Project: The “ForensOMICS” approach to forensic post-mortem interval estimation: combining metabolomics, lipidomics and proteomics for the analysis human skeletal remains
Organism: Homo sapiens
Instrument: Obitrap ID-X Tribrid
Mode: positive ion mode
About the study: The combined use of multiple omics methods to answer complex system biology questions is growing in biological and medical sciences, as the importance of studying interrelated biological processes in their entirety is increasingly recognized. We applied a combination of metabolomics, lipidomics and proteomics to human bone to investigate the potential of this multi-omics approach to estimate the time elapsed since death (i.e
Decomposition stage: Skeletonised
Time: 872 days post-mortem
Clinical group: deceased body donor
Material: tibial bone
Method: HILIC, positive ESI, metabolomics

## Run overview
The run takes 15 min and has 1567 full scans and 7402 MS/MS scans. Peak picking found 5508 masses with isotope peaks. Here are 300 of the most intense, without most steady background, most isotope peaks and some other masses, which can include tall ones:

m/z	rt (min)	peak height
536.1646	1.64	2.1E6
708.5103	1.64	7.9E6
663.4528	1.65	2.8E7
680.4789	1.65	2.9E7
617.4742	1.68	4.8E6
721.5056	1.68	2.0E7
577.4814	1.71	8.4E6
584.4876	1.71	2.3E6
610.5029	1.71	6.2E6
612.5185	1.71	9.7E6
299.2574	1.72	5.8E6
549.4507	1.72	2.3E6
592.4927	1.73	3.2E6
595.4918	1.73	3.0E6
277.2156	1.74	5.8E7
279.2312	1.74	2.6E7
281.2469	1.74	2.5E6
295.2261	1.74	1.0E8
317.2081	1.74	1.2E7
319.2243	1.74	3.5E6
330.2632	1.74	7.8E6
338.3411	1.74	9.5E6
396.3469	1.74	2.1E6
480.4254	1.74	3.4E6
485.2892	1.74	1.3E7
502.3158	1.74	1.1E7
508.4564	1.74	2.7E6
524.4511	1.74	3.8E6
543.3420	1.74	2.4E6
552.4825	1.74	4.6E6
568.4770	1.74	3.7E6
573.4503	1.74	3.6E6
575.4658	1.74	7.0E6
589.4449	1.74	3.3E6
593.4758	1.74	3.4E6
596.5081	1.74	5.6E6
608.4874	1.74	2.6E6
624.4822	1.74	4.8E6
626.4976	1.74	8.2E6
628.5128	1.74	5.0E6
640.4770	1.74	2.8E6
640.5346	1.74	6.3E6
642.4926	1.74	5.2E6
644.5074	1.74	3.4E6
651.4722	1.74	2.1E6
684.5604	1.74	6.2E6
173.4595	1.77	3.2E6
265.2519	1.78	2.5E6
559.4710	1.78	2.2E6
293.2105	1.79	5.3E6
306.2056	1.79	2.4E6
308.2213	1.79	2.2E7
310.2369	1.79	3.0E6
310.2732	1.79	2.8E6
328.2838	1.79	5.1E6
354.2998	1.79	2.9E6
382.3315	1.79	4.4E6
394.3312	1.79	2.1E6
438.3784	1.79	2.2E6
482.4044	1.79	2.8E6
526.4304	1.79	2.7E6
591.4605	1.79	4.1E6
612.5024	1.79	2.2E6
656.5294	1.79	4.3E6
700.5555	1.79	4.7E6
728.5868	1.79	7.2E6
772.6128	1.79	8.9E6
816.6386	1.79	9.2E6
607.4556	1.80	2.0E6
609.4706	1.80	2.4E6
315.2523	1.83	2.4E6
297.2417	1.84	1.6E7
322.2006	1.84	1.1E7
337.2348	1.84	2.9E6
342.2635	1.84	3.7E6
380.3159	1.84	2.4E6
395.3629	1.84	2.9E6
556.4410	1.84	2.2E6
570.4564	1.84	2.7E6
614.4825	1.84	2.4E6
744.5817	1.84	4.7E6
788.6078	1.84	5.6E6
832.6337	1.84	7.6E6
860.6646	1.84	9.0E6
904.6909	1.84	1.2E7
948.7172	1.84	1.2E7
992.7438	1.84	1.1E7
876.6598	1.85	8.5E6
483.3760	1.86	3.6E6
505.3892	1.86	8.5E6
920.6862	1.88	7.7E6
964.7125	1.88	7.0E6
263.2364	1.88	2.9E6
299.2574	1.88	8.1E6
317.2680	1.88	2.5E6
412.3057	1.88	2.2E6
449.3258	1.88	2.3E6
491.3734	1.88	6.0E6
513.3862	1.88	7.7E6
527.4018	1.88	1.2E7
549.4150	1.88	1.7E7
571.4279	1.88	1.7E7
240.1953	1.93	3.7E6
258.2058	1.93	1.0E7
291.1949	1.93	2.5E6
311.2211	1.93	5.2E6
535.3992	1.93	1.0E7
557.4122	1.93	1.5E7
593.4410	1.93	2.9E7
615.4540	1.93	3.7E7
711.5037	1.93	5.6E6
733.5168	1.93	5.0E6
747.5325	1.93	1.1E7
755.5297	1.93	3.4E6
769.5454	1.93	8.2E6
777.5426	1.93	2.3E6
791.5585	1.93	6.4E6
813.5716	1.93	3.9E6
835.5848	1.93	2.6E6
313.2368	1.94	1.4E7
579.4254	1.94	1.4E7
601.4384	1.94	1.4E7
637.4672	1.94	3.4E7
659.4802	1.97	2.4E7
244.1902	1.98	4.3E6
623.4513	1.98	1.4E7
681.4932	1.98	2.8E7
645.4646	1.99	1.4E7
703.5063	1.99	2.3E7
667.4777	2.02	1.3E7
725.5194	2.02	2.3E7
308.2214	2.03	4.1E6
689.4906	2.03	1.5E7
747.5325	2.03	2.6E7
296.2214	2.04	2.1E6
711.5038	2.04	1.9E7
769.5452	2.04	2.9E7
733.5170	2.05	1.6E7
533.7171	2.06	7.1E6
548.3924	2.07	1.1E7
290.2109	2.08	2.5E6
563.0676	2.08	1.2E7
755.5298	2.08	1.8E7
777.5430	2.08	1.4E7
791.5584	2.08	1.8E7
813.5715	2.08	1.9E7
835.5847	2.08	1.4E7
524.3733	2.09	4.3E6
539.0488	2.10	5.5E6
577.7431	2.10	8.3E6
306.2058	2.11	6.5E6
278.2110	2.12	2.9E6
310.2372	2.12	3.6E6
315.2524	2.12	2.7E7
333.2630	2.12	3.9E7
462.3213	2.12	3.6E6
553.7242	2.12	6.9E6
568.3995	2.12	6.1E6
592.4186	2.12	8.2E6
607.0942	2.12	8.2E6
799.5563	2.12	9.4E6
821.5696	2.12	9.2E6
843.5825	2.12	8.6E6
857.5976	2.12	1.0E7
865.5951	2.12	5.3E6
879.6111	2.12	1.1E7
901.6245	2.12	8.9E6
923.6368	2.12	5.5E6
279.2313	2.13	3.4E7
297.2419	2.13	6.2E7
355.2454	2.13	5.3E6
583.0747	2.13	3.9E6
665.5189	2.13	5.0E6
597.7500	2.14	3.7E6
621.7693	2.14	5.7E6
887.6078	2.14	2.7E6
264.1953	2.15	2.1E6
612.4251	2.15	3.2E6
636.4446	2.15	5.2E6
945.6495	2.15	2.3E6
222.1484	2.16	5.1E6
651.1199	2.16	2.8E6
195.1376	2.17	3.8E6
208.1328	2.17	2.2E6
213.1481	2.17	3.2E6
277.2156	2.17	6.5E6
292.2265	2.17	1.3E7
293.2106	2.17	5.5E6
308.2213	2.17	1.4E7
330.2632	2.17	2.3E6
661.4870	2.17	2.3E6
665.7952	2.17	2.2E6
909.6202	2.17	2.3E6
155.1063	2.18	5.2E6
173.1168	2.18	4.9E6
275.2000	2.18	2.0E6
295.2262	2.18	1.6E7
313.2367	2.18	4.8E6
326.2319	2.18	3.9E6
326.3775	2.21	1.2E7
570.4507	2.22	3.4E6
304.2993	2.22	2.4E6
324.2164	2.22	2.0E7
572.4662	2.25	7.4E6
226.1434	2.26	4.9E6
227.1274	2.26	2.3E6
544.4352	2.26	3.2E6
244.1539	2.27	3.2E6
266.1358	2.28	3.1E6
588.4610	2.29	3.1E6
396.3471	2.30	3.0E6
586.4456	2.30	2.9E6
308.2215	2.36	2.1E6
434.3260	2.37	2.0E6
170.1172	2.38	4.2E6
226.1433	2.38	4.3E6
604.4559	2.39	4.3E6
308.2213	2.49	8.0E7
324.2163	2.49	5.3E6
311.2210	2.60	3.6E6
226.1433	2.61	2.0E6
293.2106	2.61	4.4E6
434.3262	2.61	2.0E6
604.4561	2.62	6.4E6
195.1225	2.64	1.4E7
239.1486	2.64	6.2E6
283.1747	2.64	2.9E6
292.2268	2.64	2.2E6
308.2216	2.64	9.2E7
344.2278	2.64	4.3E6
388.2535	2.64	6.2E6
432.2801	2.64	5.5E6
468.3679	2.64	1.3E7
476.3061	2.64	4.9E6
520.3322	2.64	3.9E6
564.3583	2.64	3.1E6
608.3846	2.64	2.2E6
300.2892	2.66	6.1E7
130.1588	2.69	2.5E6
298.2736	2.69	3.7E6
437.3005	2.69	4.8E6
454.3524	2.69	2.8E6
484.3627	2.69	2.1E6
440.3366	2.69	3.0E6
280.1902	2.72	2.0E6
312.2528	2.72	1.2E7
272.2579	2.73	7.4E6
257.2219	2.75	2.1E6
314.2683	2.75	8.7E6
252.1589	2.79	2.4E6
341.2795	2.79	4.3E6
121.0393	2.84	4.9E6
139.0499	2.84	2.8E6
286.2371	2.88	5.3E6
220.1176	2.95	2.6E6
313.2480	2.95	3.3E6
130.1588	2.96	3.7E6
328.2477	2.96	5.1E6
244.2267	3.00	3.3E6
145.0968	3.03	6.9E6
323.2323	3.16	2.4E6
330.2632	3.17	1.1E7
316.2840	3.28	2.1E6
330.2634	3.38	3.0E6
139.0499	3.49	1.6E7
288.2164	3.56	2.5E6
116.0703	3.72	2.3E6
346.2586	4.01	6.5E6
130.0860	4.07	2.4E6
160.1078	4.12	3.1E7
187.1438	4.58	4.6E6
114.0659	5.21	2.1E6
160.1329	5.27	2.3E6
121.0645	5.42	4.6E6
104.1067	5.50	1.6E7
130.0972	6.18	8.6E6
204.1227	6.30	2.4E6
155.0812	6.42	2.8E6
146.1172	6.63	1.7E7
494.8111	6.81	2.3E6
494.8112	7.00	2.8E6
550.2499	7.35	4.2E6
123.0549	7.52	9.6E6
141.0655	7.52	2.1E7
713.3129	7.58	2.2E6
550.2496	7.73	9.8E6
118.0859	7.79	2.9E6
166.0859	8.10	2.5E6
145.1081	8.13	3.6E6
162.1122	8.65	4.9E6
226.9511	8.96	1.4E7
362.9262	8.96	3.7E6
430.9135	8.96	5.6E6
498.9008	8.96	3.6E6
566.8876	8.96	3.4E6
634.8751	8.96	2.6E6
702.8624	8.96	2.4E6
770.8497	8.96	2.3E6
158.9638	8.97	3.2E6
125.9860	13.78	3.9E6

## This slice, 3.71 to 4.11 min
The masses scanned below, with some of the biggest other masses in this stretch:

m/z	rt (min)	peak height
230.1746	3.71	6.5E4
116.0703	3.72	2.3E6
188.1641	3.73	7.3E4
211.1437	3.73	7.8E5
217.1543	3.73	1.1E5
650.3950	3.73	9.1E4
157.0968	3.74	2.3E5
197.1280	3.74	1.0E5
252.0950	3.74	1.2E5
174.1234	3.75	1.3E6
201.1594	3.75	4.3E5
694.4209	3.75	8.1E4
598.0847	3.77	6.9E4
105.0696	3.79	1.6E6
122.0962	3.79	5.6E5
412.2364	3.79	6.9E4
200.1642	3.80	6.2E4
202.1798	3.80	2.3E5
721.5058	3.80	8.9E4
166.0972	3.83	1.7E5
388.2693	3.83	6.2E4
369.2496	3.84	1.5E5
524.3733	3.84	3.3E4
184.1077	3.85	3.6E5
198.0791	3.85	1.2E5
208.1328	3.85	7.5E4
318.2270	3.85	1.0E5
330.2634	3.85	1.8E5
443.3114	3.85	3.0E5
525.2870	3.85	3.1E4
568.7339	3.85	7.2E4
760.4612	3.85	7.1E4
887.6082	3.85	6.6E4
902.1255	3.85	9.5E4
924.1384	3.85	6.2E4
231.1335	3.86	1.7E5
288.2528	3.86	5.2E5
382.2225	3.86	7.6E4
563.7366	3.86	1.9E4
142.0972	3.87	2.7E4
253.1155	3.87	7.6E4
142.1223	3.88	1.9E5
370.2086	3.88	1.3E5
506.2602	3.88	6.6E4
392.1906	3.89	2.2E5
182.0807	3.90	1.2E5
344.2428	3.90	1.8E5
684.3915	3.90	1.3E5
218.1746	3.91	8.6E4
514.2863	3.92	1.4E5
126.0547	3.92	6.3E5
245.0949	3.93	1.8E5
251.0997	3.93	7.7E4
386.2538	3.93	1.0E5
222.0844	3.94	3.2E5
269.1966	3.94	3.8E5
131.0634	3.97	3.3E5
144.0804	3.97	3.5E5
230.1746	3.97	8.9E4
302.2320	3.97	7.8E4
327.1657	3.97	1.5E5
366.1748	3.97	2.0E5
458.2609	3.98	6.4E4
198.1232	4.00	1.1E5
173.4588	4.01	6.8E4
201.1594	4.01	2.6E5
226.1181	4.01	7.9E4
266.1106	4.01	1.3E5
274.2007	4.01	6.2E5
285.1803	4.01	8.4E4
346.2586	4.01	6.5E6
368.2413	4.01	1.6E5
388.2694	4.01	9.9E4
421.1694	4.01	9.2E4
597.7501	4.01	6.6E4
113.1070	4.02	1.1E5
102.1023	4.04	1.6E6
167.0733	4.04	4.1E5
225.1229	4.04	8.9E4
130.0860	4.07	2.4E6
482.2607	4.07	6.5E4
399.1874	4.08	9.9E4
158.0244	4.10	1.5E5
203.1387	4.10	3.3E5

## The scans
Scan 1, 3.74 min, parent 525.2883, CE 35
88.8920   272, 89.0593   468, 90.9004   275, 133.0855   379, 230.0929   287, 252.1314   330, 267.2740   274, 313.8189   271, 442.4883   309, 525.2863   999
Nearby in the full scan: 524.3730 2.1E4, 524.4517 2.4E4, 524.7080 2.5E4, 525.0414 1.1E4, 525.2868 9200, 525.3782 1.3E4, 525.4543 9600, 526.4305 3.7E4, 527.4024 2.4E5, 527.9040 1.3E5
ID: Best ion formula, uncertain: C22H46NaO12+. This scan alone may not settle the call. The spectrum may be mixed.

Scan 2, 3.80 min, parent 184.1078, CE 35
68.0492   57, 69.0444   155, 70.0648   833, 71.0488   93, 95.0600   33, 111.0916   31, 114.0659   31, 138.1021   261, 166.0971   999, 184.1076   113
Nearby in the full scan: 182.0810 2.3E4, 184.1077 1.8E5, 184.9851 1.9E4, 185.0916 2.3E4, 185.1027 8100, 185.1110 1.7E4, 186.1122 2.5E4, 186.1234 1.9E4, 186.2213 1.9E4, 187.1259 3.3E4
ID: Ion formula C8H14N3O2+; adduct and structure open. Estimated probability 0.99.
Annotated peaks: 68.0492 = C4H6N+; 69.0444 = C3H5N2+; 70.0648 = C4H8N+; 71.0488 = C4H7O+; 138.1021 = C7H12N3+ loss of CH2O2; 166.0971 = C8H12N3O+ loss of H2O; 184.1076 = precursor

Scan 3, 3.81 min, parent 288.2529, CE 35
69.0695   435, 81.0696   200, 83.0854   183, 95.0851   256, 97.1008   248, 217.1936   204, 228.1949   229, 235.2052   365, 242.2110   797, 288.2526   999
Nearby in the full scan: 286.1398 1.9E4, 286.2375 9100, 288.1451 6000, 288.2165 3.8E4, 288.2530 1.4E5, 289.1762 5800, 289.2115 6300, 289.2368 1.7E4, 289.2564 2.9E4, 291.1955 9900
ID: Ion formula C16H34NO3+; adduct and structure open. Estimated probability 0.99.
Annotated peaks: 69.0695 = C5H9+; 81.0696 = C6H9+; 83.0854 = C6H11+; 95.0851 = C7H11+; 97.1008 = C7H13+; 217.1936 = C16H25+; 228.1949 = C13H26NO2+ loss of C3H8O; 235.2052 = C16H27O+ loss of 2 H2O + NH3; 242.2110 = C14H28NO2+ loss of C2H6O; 288.2526 = precursor

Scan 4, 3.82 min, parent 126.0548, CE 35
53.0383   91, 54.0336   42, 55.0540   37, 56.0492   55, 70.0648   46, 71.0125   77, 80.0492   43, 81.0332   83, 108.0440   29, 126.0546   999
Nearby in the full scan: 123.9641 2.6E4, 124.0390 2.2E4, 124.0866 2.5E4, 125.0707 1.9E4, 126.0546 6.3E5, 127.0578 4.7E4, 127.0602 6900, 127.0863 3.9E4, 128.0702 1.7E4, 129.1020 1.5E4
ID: C6H8NO2+; most likely C6H7NO2 as [M+H]+. No structure assigned. Estimated probability 0.99.
Possible structures for C6H7NO2 [M+H]+ (probability): 0.06 2-methyl-4H-1,4-oxazepin-5-one, CC1=CNC(=O)C=CO1; 0.04 Cc1occc(=O)c1N (in silico); 0.03 Cc1c(N)occc1=O (in silico); 0.87 none of these
Annotated peaks: 53.0383 = C4H5+ loss of C2H3NO2; 54.0336 = C3H4N+ loss of C3H4O2; 55.0540 = C4H7+ loss of C2HNO2; 56.0492 = C3H6N+ loss of C3H2O2; 70.0648 = C4H8N+ loss of C2O2; 71.0125 = C3H3O2+ loss of C3H5N; 80.0492 = C5H6N+ loss of CH2O2; 81.0332 = C5H5O+ loss of CH3NO; 108.0440 = C6H6NO+ loss of H2O; 126.0546 = precursor

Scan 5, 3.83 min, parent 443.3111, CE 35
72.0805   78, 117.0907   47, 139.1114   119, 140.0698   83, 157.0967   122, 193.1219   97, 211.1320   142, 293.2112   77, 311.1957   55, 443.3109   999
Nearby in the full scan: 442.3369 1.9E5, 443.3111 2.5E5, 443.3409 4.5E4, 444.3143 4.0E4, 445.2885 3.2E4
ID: Formula candidates: C23H43N2O6+, score 0.33.

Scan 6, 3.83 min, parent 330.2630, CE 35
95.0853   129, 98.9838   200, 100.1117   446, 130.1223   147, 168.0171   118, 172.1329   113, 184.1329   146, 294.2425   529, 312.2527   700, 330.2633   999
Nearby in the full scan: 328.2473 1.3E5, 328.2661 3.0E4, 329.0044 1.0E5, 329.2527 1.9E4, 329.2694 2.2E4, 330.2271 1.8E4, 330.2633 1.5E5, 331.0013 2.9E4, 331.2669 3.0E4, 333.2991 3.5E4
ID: Ion formula C18H36NO4+; adduct and structure open. Estimated probability 1.00.
Annotated peaks: 95.0853 = C7H11+; 100.1117 = C6H14N+; 130.1223 = C7H16NO+; 172.1329 = C9H18NO2+; 184.1329 = C10H18NO2+; 294.2425 = C18H32NO2+ loss of 2 H2O; 312.2527 = C18H34NO3+ loss of H2O; 330.2633 = precursor

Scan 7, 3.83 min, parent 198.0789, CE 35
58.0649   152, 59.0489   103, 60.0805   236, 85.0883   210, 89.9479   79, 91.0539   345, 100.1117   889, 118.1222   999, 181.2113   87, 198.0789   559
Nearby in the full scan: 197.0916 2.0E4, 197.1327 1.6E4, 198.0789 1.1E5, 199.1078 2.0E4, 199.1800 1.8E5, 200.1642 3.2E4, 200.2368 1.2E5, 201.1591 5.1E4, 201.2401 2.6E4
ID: Best ion formula, uncertain: C6H16NO4S+. Estimated probability 0.83. Class: Organic sulfuric acids and derivatives.
Possible structures for C6H16NO4S [M]+ (probability): 0.21 CC(C[N+](C)(C)C)OS(=O)(=O)O (in silico); 0.79 none of these
Annotated peaks: 58.0649 = C3H8N+; 59.0489 = C3H7O+; 60.0805 = C3H10N+; 100.1117 = C6H14N+ loss of H2O4S; 118.1222 = C6H16NO+ loss of SO3; 198.0789 = precursor

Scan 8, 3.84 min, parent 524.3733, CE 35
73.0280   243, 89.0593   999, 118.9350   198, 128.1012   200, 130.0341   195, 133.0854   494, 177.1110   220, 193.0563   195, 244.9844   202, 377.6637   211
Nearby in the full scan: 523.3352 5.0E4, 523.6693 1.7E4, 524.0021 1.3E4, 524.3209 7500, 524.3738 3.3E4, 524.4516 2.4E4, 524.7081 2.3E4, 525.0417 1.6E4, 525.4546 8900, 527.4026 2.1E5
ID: Unknown. The spectrum may be mixed.

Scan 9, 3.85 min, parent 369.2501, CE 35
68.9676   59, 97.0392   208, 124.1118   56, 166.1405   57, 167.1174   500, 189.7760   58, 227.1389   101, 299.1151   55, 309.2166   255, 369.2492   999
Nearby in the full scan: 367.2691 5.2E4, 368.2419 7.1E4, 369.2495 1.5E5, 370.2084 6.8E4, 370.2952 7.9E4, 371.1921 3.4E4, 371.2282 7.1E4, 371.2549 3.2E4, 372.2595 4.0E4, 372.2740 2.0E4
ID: No confident match or formula.

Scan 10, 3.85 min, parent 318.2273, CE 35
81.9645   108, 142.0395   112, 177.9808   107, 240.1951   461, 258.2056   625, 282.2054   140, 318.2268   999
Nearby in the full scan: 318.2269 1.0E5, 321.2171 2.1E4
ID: Mass differences fit 2 H2O to 282.2054, C2H4O2 to 258.2056. Formula candidates: C16H32NO5+, score 0.45.

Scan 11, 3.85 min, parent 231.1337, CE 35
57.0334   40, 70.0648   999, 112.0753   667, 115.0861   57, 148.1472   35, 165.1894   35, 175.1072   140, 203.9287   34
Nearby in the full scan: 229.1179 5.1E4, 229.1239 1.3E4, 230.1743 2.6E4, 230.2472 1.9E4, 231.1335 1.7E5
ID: C10H19N2O4+; most likely C10H18N2O4 as [M+H]+. No structure assigned. Estimated probability 0.97. Class: Carboxylic acids and derivatives.
Possible structures for C10H18N2O4 [M+H]+ (probability): 0.09 CCC(=O)NCCCC(NC(C)=O)C(=O)O (in silico); 0.07 CCC(=O)NC(CCCNC(C)=O)C(=O)O (in silico); 0.84 none of these
Annotated peaks: 57.0334 = C3H5O+; 70.0648 = C4H8N+; 112.0753 = C6H10NO+; 115.0861 = C5H11N2O+; 175.1072 = C7H15N2O3+ loss of C3H4O

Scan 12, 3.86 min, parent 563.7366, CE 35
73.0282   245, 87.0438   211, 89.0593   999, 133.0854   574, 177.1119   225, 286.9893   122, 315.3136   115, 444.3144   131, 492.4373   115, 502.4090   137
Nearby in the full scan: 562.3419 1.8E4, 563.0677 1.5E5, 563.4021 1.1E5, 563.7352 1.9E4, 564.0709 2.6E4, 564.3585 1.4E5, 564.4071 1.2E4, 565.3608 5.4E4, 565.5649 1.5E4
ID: Unknown. The spectrum may be mixed.

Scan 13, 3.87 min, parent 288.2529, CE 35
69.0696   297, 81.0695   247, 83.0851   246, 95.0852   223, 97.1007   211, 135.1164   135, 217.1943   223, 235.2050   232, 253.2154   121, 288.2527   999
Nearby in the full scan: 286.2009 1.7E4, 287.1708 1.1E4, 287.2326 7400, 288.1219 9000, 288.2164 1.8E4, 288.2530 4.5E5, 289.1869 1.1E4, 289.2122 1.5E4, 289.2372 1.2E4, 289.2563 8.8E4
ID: Ion formula C16H34NO3+; adduct and structure open. Estimated probability 0.99.
Annotated peaks: 69.0696 = C5H9+; 81.0695 = C6H9+; 83.0851 = C6H11+; 95.0852 = C7H11+; 97.1007 = C7H13+; 135.1164 = C10H15+; 217.1943 = C16H25+; 235.2050 = C16H27O+ loss of 2 H2O + NH3; 253.2154 = C16H29O2+ loss of H2O + NH3; 288.2527 = precursor

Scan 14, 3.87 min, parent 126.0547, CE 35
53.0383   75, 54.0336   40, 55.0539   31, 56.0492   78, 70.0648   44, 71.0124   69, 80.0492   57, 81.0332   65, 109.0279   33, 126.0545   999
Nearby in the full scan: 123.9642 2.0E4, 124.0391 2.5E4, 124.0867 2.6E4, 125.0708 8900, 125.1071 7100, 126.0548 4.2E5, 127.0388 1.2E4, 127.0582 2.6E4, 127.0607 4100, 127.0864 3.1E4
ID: C6H8NO2+; most likely C6H7NO2 as [M+H]+. No structure assigned. Estimated probability 0.99.
Possible structures for C6H7NO2 [M+H]+ (probability): 0.06 2-methyl-4H-1,4-oxazepin-5-one, CC1=CNC(=O)C=CO1; 0.04 Cc1occc(=O)c1N (in silico); 0.03 Cc1c(N)occc1=O (in silico); 0.87 none of these
Annotated peaks: 53.0383 = C4H5+ loss of C2H3NO2; 54.0336 = C3H4N+ loss of C3H4O2; 55.0539 = C4H7+ loss of C2HNO2; 56.0492 = C3H6N+ loss of C3H2O2; 70.0648 = C4H8N+ loss of C2O2; 71.0124 = C3H3O2+ loss of C3H5N; 80.0492 = C5H6N+ loss of CH2O2; 81.0332 = C5H5O+ loss of CH3NO; 109.0279 = C6H5O2+ loss of NH3; 126.0545 = precursor

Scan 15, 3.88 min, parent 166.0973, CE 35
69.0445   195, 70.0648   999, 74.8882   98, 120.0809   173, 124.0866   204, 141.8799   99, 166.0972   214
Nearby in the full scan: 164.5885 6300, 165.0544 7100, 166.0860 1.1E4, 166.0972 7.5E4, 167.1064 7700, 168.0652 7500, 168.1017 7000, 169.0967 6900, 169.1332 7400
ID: Comes out with scan 2, whose fragments include this mass, so it may be a piece formed before the scan. Without that clue: Ion formula C8H12N3O+; adduct and structure open. Estimated probability 0.99.
Annotated peaks: 69.0445 = C3H5N2+ loss of C5H7NO; 70.0648 = C4H8N+ loss of C4H4N2O; 124.0866 = C6H10N3+ loss of C2H2O; 166.0972 = precursor

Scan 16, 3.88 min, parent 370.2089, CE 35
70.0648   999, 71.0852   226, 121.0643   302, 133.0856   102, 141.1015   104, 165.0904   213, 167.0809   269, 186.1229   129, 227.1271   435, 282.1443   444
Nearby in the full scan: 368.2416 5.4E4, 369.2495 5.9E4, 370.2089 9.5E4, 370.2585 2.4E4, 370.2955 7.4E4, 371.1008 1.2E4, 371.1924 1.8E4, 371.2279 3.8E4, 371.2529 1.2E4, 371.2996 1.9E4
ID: No confident match or formula. The spectrum may be mixed.

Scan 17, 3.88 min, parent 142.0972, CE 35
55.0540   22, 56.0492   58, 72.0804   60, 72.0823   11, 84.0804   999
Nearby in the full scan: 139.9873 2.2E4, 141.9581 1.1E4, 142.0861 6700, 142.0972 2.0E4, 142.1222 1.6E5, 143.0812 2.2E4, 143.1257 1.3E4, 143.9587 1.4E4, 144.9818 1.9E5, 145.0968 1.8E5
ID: C6H12N3O+; most likely C6H11N3O as [M+H]+. No structure assigned. Estimated probability 0.87. The spectrum may be mixed.
Possible structures for C6H11N3O [M+H]+ (probability): 0.04 2-amino-4-propan-2-yl-1,4-dihydroimidazol-5-one, CC(C)C1N=C(N)NC1=O; 0.03 2-amino-4-propyl-1,4-dihydroimidazol-5-one, CCCC1N=C(N)NC1=O; 0.03 4-amino-5-ethyl-5-methyl-1H-imidazol-2-one, CCC1(C)NC(=O)N=C1N; 0.03 2-amino-4-ethyl-4-methyl-1H-imidazol-5-one, CCC1(C)N=C(N)NC1=O; 0.87 none of these
Annotated peaks: 56.0492 = C3H6N+ loss of C3H6N2O; 72.0804 = C4H10N+ loss of C2H2N2O; 84.0804 = C5H10N+ loss of CH2N2O

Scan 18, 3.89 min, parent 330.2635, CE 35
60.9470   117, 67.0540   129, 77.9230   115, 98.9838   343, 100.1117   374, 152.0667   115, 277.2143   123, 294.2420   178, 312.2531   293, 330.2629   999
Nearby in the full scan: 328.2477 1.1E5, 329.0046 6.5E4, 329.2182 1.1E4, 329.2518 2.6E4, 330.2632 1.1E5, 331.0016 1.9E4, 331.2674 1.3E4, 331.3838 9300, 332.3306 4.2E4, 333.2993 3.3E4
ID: Ion formula C18H36NO4+; adduct and structure open. Estimated probability 1.00.
Annotated peaks: 67.0540 = C5H7+; 100.1117 = C6H14N+; 277.2143 = C18H29O2+ loss of 2 H2O + NH3; 294.2420 = C18H32NO2+ loss of 2 H2O; 312.2531 = C18H34NO3+ loss of H2O; 330.2629 = precursor

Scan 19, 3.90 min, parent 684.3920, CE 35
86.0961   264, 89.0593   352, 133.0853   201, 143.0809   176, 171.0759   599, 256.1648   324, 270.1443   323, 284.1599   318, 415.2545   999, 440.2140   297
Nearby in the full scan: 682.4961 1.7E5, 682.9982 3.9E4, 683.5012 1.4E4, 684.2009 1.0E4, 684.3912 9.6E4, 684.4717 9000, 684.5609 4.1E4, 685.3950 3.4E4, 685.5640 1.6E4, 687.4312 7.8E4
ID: No confident match or formula.

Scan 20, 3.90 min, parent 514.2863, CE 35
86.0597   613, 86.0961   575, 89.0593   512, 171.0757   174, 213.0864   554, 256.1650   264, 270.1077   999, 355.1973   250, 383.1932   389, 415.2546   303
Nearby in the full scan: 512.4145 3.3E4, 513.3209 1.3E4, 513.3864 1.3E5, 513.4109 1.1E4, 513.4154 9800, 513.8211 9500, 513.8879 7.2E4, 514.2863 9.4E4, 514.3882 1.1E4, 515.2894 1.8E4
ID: C23H40N5O8+; most likely C23H39N5O8 as [M+H]+. No structure assigned. Estimated probability 0.96. Class: Carboxylic acids and derivatives.
Annotated peaks: 86.0597 = C4H8NO+; 86.0961 = C5H12N+; 89.0593 = C4H9O2+; 171.0757 = C7H11N2O3+; 213.0864 = C9H13N2O4+; 256.1650 = C12H22N3O3+; 270.1077 = C11H16N3O5+; 415.2546 = C19H35N4O6+ loss of C4H5NO2

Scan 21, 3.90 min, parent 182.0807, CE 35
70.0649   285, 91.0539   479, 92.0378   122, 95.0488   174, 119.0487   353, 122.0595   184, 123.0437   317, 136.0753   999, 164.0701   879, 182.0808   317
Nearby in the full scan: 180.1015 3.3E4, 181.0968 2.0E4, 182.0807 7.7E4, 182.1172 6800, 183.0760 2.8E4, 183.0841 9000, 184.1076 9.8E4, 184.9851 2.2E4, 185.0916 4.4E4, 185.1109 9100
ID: Likely Tyrosine, NC(Cc1ccc(O)cc1)C(=O)O (C9H11NO3, [M+H]+). Estimated probability 0.74.
Possible structures for C9H11NO3 [M+H]+ (probability): 0.74 Tyrosine, NC(Cc1ccc(O)cc1)C(=O)O; 0.26 none of these
Annotated peaks: 70.0649 = C4H8N+; 91.0539 = C7H7+ benzyl/tropylium; 95.0488 = C6H7O+ loss of C3H5NO2; 119.0487 = C8H7O+ loss of CH5NO2; 122.0595 = C7H8NO+ loss of C2H4O2; 123.0437 = C7H7O2+ loss of C2H5NO; 136.0753 = C8H10NO+ tyrosine immonium; 164.0701 = C9H10NO2+ loss of H2O; 182.0808 = precursor

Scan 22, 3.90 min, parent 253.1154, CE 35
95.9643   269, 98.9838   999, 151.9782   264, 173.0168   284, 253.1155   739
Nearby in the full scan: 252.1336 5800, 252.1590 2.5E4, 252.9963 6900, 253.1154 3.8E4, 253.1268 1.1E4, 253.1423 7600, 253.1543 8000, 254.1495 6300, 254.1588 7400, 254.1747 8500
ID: Appears at about the same time as scan 11, and together they fit one molecule, C10H18N2O4, as [M+H]+ there and [M+Na]+ here. That would make the ion C10H18N2NaO4+.

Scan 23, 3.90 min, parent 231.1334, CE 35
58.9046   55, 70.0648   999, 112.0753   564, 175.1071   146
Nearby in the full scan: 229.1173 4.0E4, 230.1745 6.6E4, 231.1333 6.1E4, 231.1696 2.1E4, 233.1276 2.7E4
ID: C10H19N2O4+; most likely C10H18N2O4 as [M+H]+. No structure assigned. Estimated probability 0.97. Class: Carboxylic acids and derivatives.
Possible structures for C10H18N2O4 [M+H]+ (probability): 0.09 CCC(=O)NCCCC(NC(C)=O)C(=O)O (in silico); 0.07 CCC(=O)NC(CCCNC(C)=O)C(=O)O (in silico); 0.84 none of these
Annotated peaks: 70.0648 = C4H8N+; 112.0753 = C6H10NO+; 175.1071 = C7H15N2O3+ loss of C3H4O

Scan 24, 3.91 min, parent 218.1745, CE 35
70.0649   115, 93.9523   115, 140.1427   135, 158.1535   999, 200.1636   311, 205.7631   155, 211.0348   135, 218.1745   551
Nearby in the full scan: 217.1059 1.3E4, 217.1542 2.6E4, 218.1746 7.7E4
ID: C11H24NO3+; most likely C11H23NO3 as [M+H]+. No structure assigned. Estimated probability 0.97.
Annotated peaks: 70.0649 = C4H8N+; 140.1427 = C9H18N+ loss of C2H6O3; 158.1535 = C9H20NO+ loss of C2H4O2; 200.1636 = C11H22NO2+ loss of H2O; 218.1745 = precursor

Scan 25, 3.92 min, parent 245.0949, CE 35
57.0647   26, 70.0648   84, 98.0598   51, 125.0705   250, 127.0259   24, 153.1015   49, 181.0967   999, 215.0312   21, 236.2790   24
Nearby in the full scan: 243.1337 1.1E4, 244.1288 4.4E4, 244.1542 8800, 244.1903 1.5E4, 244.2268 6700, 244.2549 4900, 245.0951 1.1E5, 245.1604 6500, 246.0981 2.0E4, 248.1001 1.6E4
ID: Tentatively Cyclo(L-Pro-OMet), C[S+]([O-])CCC1NC(=O)C2CCCN2C1=O or a related isomer (C10H16N2O3S, [M+H]+). Estimated probability 0.61.
Annotated peaks: 70.0648 = C4H8N+; 98.0598 = C5H8NO+; 125.0705 = C6H9N2O+; 153.1015 = C8H13N2O+ loss of C2H4O2S; 181.0967 = C9H13N2O2+ loss of CH4OS

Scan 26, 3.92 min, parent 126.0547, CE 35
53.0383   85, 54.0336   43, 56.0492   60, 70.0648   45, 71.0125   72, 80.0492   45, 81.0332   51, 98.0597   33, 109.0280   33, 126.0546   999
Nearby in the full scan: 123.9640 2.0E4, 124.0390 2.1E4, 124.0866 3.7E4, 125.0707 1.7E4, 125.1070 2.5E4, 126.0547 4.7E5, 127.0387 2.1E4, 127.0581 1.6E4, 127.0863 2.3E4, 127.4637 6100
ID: C6H8NO2+; most likely C6H7NO2 as [M+H]+. No structure assigned. Estimated probability 0.99.
Possible structures for C6H7NO2 [M+H]+ (probability): 0.06 2-methyl-4H-1,4-oxazepin-5-one, CC1=CNC(=O)C=CO1; 0.04 Cc1occc(=O)c1N (in silico); 0.03 Cc1c(N)occc1=O (in silico); 0.87 none of these
Annotated peaks: 53.0383 = C4H5+ loss of C2H3NO2; 54.0336 = C3H4N+ loss of C3H4O2; 56.0492 = C3H6N+ loss of C3H2O2; 70.0648 = C4H8N+ loss of C2O2; 71.0125 = C3H3O2+ loss of C3H5N; 80.0492 = C5H6N+ loss of CH2O2; 81.0332 = C5H5O+ loss of CH3NO; 98.0597 = C5H8NO+ loss of CO; 109.0280 = C6H5O2+ loss of NH3; 126.0546 = precursor

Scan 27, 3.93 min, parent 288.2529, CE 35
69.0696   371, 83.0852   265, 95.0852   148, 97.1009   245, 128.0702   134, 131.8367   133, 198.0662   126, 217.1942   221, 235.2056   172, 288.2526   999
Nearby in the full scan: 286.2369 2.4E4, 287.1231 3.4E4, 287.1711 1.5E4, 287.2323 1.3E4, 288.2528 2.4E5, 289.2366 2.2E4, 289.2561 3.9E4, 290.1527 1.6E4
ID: Ion formula C16H34NO3+; adduct and structure open. Estimated probability 1.00.
Annotated peaks: 69.0696 = C5H9+; 83.0852 = C6H11+; 95.0852 = C7H11+; 97.1009 = C7H13+; 128.0702 = C6H10NO2+; 217.1942 = C16H25+; 235.2056 = C16H27O+ loss of 2 H2O + NH3; 288.2526 = precursor

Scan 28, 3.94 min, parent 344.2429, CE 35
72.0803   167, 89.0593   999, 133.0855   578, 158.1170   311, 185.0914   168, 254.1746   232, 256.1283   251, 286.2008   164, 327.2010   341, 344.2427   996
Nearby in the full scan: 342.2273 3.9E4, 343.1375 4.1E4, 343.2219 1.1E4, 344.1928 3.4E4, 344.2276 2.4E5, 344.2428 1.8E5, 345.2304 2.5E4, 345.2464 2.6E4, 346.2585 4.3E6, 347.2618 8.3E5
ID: Best ion formula, uncertain: C18H34NO5+. The call may need more than this one scan. Estimated probability 0.78. The spectrum may be mixed.
Annotated peaks: 72.0803 = C4H10N+; 158.1170 = C8H16NO2+; 254.1746 = C14H24NO3+ loss of C4H10O2; 286.2008 = C15H28NO4+ loss of C3H6O; 344.2427 = precursor

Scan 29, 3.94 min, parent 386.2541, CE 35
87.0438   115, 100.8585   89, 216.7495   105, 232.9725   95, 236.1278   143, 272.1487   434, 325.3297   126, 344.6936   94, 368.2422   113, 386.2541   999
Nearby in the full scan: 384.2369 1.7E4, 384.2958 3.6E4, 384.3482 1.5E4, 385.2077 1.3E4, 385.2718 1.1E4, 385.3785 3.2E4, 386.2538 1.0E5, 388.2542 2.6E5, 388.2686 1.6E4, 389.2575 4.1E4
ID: Mass differences fit H2O to 368.2422. Formula candidates: C20H36NO6+, score 0.32.

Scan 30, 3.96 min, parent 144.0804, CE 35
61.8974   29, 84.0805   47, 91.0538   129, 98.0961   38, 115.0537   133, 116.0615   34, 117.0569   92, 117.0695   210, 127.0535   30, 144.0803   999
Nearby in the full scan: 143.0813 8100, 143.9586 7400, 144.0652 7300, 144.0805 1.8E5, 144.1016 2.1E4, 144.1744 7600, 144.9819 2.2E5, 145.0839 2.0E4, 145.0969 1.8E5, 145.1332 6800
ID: Ion formula C10H10N+; adduct and structure open. Estimated probability 1.00.
Annotated peaks: 91.0538 = C7H7+ loss of C3H3N; 115.0537 = C9H7+ loss of CH3N; 116.0615 = C9H8+•; 117.0569 = C8H7N+•; 117.0695 = C9H9+ loss of HCN; 127.0535 = C10H7+ loss of NH3; 144.0803 = precursor

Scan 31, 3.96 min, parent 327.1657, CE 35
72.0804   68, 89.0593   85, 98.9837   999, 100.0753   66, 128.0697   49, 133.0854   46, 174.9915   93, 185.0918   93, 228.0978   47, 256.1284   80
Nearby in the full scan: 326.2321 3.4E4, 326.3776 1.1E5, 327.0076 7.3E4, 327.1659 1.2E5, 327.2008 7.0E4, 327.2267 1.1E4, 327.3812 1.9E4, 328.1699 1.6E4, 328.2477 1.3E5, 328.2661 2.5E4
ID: Best ion formula, uncertain: C14H23N4O5+. This ion alone may not settle the call. Much of the strong signal is not assigned to this ion. The spectrum may be mixed.

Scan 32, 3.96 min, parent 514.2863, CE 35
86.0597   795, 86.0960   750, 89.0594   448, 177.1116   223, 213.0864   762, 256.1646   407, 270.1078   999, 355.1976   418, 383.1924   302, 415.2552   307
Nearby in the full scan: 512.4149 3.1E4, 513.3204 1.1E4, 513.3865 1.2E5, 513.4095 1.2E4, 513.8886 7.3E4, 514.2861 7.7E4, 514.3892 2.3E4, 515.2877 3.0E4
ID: C23H40N5O8+; most likely C23H39N5O8 as [M+H]+. No structure assigned. Estimated probability 0.96.
Annotated peaks: 86.0597 = C4H8NO+; 86.0960 = C5H12N+; 89.0594 = C4H9O2+; 177.1116 = C8H17O4+; 213.0864 = C9H13N2O4+; 256.1646 = C12H22N3O3+; 270.1078 = C11H16N3O5+; 355.1976 = C18H29NO6+•; 383.1924 = C19H29NO7+•

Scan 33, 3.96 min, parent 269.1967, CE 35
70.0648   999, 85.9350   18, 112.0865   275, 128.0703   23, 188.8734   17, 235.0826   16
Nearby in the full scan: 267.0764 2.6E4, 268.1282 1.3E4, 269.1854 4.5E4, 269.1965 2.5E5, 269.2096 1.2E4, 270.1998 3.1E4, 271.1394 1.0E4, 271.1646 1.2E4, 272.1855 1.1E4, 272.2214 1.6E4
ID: Best ion formula, uncertain: C13H25N4O2+. This scan alone may not settle the call. Estimated probability 0.69.
Annotated peaks: 70.0648 = C4H8N+; 112.0865 = C5H10N3+

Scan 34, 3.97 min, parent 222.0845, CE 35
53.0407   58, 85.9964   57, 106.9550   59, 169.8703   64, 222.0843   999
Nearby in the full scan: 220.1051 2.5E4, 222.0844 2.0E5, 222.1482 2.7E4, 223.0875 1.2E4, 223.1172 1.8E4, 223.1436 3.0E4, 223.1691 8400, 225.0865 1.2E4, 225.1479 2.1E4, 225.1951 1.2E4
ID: Ion formula C8H13N3NaO3+; adduct and structure open. This ion alone may not settle the call.

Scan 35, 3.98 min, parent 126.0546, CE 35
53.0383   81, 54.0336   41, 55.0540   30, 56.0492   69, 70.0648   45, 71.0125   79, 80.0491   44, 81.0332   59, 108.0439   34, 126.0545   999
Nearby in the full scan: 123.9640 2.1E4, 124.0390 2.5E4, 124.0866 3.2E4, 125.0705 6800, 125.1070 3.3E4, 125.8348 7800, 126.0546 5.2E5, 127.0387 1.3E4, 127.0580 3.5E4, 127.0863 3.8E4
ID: C6H8NO2+; most likely C6H7NO2 as [M+H]+. No structure assigned. Estimated probability 0.99.
Possible structures for C6H7NO2 [M+H]+ (probability): 0.06 2-methyl-4H-1,4-oxazepin-5-one, CC1=CNC(=O)C=CO1; 0.04 Cc1occc(=O)c1N (in silico); 0.03 Cc1c(N)occc1=O (in silico); 0.87 none of these
Annotated peaks: 53.0383 = C4H5+ loss of C2H3NO2; 54.0336 = C3H4N+ loss of C3H4O2; 55.0540 = C4H7+ loss of C2HNO2; 56.0492 = C3H6N+ loss of C3H2O2; 70.0648 = C4H8N+ loss of C2O2; 71.0125 = C3H3O2+ loss of C3H5N; 80.0491 = C5H6N+ loss of CH2O2; 81.0332 = C5H5O+ loss of CH3NO; 108.0439 = C6H6NO+ loss of H2O; 126.0545 = precursor

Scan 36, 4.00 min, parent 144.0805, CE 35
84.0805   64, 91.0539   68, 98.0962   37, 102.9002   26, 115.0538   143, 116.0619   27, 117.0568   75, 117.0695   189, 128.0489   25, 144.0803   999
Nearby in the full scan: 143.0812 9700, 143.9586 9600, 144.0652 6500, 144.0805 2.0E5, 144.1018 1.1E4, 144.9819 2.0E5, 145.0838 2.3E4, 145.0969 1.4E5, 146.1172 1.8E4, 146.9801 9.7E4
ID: Ion formula C10H10N+; adduct and structure open. Estimated probability 1.00.
Annotated peaks: 91.0539 = C7H7+ loss of C3H3N; 115.0538 = C9H7+ loss of CH3N; 116.0619 = C9H8+•; 117.0568 = C8H7N+•; 117.0695 = C9H9+ loss of HCN; 128.0489 = C9H6N+ loss of CH4; 144.0803 = precursor

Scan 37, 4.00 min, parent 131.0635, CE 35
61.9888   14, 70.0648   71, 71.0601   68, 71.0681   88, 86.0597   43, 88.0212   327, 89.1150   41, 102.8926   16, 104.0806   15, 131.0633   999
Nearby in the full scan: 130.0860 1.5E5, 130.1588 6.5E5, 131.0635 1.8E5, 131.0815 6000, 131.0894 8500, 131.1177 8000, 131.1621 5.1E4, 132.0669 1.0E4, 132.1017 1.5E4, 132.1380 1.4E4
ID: C5H11N2S+; most likely C5H10N2S as [M+H]+. No structure assigned. Estimated probability 0.75.
Possible structures for C5H10N2S [M+H]+ (probability): 0.10 N,N-dimethylaziridine-1-carbothioamide, CN(C)C(=S)N1CC1; 0.09 N,N-dimethyl-4,5-dihydro-1,3-thiazol-2-amine, CN(C)C1=NCCS1; 0.81 none of these
Annotated peaks: 70.0648 = C4H8N+ loss of CH3NS; 71.0601 = C3H7N2+ loss of C2H4S; 88.0212 = C3H6NS+ loss of C2H5N; 131.0633 = precursor

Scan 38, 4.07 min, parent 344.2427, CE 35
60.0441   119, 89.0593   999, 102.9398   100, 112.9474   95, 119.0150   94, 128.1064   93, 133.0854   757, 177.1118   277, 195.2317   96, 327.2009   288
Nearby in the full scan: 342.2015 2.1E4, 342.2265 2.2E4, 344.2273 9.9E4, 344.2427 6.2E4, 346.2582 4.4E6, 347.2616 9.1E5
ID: Best ion formula, uncertain: C18H34NO5+. The call may need more than this one scan. Estimated probability 0.84. The spectrum may be mixed.
Annotated peaks: 60.0441 = C2H6NO+; 128.1064 = C7H14NO+

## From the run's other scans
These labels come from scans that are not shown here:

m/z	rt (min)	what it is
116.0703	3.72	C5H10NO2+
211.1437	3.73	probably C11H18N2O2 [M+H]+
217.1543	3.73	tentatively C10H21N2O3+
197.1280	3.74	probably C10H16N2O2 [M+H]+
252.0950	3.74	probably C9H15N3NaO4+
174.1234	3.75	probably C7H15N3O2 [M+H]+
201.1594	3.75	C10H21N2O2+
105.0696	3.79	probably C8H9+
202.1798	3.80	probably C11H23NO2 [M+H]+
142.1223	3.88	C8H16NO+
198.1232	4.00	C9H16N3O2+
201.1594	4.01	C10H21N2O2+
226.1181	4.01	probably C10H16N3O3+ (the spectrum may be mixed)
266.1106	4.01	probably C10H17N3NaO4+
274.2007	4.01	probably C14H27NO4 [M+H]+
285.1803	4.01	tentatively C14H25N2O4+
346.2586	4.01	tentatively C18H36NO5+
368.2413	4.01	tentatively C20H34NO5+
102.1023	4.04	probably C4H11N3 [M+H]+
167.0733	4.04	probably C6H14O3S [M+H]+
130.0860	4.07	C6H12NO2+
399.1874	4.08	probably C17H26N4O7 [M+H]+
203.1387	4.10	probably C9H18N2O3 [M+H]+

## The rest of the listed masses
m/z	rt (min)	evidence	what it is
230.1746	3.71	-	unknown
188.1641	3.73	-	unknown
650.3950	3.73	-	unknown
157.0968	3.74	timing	probably [M+H-NH3]+ of the molecule that gives 174.1234 (C7H15N3O2)
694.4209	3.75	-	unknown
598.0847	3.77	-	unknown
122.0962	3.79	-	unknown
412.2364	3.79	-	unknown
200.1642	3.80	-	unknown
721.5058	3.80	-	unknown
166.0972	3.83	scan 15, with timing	C8H12N3O+, probably an in-source fragment of the molecule that gives 184.1077 (C8H14N3O2+)
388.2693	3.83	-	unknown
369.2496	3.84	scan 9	unknown
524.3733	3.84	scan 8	unknown
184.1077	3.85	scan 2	C8H14N3O2+
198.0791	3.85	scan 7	tentatively C6H16NO4S+
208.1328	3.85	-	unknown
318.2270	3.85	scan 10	unknown
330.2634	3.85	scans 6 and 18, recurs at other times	C18H36NO4+ (perhaps background, or a peak's tail)
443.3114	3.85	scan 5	unknown
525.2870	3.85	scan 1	tentatively C22H46NaO12+ (the spectrum may be mixed)
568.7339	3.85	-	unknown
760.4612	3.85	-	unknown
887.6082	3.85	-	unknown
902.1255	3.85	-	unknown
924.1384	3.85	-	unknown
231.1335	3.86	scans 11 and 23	probably C10H18N2O4 [M+H]+
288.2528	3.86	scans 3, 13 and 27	C16H34NO3+
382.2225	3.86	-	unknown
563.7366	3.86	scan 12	unknown
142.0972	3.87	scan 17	probably C6H11N3O [M+H]+ (the spectrum may be mixed)
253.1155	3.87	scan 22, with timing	probably [M+Na]+ of the molecule that gives 231.1335 (C10H18N2O4)
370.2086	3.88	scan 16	unknown
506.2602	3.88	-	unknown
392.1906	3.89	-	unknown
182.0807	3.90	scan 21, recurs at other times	likely Tyrosine, C9H11NO3 [M+H]+ (perhaps background, or a peak's tail)
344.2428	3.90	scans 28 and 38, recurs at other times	tentatively C18H34NO5+ (the spectrum may be mixed) (perhaps background, or a peak's tail)
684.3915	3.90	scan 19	unknown
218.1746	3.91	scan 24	probably C11H23NO3 [M+H]+
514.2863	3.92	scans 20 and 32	probably C23H39N5O8 [M+H]+
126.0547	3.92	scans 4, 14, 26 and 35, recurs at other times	probably C6H7NO2 [M+H]+ (perhaps background, or a peak's tail)
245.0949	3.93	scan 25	tentatively Cyclo(L-Pro-OMet) or an isomer, C10H16N2O3S [M+H]+
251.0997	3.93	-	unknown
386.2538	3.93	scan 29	unknown
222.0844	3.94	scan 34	probably C8H13N3NaO3+
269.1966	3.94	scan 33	tentatively C13H25N4O2+
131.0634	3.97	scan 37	probably C5H10N2S [M+H]+
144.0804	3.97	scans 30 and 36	C10H10N+
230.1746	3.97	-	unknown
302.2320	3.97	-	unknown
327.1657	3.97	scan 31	tentatively C14H23N4O5+ (the spectrum may be mixed)
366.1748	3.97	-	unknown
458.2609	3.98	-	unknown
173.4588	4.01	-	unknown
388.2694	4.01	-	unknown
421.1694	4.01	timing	probably [M+Na]+ of the molecule that gives 399.1874 (C17H26N4O7)
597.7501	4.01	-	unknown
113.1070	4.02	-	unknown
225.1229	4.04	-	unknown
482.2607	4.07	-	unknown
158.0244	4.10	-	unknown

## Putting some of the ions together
- At 3.75 min, 2 masses probably come from one molecule, C7H15N3O2: 174.1234 [M+H]+ and 157.0968 [M+H-NH3]+.
- At 3.86 min, 2 masses probably come from one molecule, C10H18N2O4: 231.1335 [M+H]+ and 253.1155 [M+Na]+.
- At 4.08 min, 2 masses probably come from one molecule, C17H26N4O7: 399.1874 [M+H]+ and 421.1694 [M+Na]+.